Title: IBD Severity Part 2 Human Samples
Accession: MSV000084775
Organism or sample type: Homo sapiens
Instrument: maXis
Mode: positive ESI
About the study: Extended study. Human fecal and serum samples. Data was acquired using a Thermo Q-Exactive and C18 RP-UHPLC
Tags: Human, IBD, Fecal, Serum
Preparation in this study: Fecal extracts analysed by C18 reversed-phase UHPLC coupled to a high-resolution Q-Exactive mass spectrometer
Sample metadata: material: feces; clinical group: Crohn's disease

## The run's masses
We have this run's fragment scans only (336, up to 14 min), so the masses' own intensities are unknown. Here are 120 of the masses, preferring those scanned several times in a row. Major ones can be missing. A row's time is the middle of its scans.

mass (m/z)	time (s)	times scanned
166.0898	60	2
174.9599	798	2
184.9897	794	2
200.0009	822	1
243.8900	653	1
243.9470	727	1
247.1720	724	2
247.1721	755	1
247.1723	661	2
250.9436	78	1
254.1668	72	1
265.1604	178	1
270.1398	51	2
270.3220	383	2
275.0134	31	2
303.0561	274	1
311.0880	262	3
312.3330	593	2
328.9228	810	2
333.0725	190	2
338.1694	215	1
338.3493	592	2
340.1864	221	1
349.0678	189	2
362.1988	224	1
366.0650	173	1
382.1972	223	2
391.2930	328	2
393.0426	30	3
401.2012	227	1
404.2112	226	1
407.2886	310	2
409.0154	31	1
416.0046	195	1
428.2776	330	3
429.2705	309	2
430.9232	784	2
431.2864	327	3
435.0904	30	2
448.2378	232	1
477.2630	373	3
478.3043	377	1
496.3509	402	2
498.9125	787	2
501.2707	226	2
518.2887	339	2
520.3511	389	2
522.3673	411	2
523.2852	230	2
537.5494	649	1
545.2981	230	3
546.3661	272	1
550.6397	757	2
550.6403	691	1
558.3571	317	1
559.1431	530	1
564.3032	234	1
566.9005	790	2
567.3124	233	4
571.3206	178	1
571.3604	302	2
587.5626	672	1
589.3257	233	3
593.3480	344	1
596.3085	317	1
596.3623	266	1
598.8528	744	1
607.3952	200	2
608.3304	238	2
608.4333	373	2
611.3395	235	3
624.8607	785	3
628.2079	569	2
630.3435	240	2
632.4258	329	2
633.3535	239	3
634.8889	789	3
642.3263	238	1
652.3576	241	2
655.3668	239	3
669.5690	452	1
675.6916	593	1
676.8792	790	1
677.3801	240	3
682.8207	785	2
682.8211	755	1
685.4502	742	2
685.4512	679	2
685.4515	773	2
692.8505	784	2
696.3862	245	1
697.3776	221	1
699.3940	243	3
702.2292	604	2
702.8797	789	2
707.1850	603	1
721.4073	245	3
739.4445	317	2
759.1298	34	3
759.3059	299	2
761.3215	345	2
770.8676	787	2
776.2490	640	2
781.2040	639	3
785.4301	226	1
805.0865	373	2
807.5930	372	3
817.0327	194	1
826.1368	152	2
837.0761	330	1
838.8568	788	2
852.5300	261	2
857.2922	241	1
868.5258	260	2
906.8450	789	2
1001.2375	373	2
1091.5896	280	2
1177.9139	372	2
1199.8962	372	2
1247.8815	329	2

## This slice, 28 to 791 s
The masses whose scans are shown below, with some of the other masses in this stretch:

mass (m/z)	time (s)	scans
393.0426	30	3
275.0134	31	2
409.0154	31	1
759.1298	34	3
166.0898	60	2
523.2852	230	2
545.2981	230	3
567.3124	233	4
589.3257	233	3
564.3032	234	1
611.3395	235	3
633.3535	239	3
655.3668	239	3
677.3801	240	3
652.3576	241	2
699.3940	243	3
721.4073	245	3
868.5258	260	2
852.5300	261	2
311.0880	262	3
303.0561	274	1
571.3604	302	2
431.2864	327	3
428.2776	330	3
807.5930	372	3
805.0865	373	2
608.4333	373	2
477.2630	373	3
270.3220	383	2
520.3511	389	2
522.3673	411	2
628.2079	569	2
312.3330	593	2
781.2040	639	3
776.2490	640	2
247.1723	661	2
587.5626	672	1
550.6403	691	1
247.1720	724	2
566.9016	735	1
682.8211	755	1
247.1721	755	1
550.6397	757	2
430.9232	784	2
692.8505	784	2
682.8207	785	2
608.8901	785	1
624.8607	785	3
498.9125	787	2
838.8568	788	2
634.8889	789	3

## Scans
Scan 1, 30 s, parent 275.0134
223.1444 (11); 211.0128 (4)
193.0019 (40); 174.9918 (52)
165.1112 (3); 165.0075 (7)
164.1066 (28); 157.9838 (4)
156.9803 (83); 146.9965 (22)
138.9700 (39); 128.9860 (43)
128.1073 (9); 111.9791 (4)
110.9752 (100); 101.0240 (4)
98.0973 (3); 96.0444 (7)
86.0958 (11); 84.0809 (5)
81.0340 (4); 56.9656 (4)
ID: Reads as inorganic or metal-containing ion.

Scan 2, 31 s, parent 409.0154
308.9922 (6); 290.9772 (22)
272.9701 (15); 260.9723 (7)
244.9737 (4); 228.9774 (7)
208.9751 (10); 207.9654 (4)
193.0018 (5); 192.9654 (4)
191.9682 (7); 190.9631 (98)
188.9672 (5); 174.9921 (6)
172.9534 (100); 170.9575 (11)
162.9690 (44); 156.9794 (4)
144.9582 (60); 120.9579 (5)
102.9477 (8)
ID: Reads as inorganic or metal-containing ion.

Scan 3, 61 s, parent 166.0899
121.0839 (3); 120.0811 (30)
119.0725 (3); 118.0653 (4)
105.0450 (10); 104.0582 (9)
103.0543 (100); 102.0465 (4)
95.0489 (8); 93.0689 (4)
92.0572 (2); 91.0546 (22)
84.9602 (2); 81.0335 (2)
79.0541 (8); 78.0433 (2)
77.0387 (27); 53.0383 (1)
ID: [M+H]+ of C9H11NO2; a weak lead is Phenylalanine, NC(Cc1ccccc1)C(=O)O or something close to it.
Ranked candidates for C9H11NO2 [M+H]+:
- Phenylalanine, NC(Cc1ccccc1)C(=O)O, p=36%
- not listed, p=64%
Peaks:
- 120.0811 C8H10N+ (CH2O2 lost)
- 103.0543 C8H7+ (CH5NO2 lost)
- 95.0489 C6H7O+ (C3H5NO lost)
- 93.0689 C7H9+ (C2H3NO2 lost)
- 91.0546 C7H7+ (C2H5NO2 lost)
- 79.0541 C6H7+ (C3H5NO2 lost)
- 77.0387 C6H5+ (C3H7NO2 lost)

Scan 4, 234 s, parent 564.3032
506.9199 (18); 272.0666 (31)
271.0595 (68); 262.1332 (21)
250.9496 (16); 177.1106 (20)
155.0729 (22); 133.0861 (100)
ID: C25H43N5NaO8+; most likely C25H43N5O8 as [M+Na]+. No structure assigned. Another ion of the same compound would help confirm this.
Peaks:
- 133.0861 C6H13O3+

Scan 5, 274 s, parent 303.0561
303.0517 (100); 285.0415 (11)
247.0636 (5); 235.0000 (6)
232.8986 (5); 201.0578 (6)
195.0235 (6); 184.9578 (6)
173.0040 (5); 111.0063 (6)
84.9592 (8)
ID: Likely CC(C)Cc1sc(N)nc1-c1ccc(P(=O)(O)O)o1 (C11H15N2O4PS, [M+H]+).
Ranked candidates for C11H15N2O4PS [M+H]+:
- CC(C)Cc1sc(N)nc1-c1ccc(P(=O)(O)O)o1, p=75%
- not listed, p=25%
Peaks:
- 303.0517 precursor
- 285.0415 C11H14N2O3PS+ (H2O lost)

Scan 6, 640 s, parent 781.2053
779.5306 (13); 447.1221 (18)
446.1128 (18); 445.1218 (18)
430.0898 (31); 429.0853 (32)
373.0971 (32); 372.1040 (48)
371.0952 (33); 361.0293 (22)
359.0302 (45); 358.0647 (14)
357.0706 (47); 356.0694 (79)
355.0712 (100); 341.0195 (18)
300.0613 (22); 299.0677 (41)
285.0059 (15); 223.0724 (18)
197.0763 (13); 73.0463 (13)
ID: Reads as siloxane background ion. A better scan would help confirm this.

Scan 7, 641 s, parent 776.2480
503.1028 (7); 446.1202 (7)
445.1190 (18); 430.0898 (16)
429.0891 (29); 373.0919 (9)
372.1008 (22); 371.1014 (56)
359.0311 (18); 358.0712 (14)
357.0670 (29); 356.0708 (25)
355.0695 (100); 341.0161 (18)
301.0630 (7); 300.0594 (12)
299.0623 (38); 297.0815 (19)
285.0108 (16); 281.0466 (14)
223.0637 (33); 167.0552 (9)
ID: Reads as siloxane background ion.

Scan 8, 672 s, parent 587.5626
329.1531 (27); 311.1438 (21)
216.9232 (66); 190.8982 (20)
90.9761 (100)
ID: Reads as inorganic or metal-containing ion. A better scan would help confirm this.

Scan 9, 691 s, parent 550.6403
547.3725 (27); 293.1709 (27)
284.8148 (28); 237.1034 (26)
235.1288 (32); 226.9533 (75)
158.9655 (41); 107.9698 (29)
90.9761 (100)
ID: Reads as inorganic or metal-containing ion. A better scan would help confirm this.

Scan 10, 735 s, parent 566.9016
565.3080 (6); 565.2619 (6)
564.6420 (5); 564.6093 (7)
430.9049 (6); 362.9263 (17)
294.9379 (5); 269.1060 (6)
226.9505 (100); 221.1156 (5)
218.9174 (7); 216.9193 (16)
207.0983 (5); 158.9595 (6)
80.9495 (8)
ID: Reads as inorganic or metal-containing ion. A better scan would help confirm this.

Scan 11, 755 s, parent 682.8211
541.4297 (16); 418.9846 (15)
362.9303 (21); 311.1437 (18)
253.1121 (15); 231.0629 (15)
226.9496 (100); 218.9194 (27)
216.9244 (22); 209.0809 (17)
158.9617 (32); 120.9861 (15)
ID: Reads as inorganic or metal-containing ion. A better scan would help confirm this.

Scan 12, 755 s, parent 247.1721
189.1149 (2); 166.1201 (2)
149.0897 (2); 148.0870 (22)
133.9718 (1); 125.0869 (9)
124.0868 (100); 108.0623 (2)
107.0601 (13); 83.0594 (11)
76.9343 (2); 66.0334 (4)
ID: Best ion formula, uncertain: C16H23O2+.

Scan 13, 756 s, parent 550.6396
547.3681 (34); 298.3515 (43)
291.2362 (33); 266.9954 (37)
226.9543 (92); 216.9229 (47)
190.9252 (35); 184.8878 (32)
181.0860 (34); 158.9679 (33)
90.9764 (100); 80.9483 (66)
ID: Reads as inorganic or metal-containing ion. A better scan would help confirm this.

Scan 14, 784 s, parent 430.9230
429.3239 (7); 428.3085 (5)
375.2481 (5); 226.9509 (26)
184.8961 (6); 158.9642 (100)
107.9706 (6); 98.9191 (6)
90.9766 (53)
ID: Reads as inorganic or metal-containing ion.

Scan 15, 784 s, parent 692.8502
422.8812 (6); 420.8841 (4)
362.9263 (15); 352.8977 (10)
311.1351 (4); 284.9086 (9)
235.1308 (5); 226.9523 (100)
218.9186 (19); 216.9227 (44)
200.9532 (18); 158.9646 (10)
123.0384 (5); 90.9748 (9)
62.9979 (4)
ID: Reads as inorganic or metal-containing ion.

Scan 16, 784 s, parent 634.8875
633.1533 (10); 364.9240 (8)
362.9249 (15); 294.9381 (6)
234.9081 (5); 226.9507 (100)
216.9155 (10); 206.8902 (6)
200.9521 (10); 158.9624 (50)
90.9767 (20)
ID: Reads as inorganic or metal-containing ion.

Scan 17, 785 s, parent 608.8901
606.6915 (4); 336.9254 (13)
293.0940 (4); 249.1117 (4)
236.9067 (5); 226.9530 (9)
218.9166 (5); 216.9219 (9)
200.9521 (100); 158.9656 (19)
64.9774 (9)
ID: Reads as inorganic or metal-containing ion.

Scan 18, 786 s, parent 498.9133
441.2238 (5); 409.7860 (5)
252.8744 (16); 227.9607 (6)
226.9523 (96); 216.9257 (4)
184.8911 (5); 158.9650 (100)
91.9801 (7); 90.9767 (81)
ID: Reads as inorganic or metal-containing ion.

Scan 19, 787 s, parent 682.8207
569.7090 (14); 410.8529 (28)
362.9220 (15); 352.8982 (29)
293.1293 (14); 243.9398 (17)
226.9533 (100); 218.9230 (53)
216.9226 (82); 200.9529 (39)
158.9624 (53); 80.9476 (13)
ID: Reads as inorganic or metal-containing ion.

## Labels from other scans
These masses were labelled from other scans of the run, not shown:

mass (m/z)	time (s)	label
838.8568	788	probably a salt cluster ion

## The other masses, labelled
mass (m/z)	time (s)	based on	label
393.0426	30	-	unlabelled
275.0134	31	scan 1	probably an inorganic or metal-containing ion
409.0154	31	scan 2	probably an inorganic or metal-containing ion
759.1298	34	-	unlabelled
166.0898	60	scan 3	tentatively Phenylalanine or an isomer, C9H11NO2 [M+H]+
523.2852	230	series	probably a PEG-type polymer or detergent, one of a series 44.026 Da apart in neutral mass
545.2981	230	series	probably a PEG-type polymer or detergent, one of a series 44.026 Da apart in neutral mass
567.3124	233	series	probably a PEG-type polymer or detergent, one of a series 44.026 Da apart in neutral mass
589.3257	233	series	probably a PEG-type polymer or detergent, one of a series 44.026 Da apart in neutral mass
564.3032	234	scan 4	probably C25H43N5O8 [M+Na]+
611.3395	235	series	probably a PEG-type polymer or detergent, one of a series 44.026 Da apart in neutral mass
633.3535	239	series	probably a PEG-type polymer or detergent, one of a series 44.026 Da apart in neutral mass
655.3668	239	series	probably a PEG-type polymer or detergent, one of a series 44.026 Da apart in neutral mass
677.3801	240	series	probably a PEG-type polymer or detergent, one of a series 44.026 Da apart in neutral mass
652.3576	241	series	probably a PEG-type polymer or detergent, one of a series 44.026 Da apart in neutral mass
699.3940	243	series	probably a PEG-type polymer or detergent, one of a series 44.026 Da apart in neutral mass
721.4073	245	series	probably a PEG-type polymer or detergent, one of a series 44.026 Da apart in neutral mass
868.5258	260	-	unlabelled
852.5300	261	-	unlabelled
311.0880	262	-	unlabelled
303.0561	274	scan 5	likely CC(C)Cc1sc(N)nc1-c1ccc(P(=O)(O)O)o1, C11H15N2O4PS [M+H]+
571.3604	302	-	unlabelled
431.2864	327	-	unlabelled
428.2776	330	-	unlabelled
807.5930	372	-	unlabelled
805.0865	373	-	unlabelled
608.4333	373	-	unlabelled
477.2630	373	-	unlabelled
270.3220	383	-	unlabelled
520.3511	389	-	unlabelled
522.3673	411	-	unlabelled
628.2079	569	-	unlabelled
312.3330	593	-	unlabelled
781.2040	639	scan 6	probably a siloxane background ion
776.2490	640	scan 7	probably a siloxane background ion
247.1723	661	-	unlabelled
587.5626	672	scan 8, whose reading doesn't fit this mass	unlabelled
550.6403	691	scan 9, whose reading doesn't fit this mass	unlabelled
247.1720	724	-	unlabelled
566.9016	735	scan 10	probably an inorganic or metal-containing ion
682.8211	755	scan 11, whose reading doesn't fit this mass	unlabelled
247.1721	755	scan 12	tentatively C16H23O2+
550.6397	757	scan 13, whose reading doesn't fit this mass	unlabelled
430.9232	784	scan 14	probably an inorganic or metal-containing ion
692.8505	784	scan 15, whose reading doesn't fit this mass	unlabelled
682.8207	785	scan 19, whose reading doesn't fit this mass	unlabelled
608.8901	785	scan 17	probably an inorganic or metal-containing ion
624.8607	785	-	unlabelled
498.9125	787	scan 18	probably an inorganic or metal-containing ion
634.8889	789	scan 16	probably an inorganic or metal-containing ion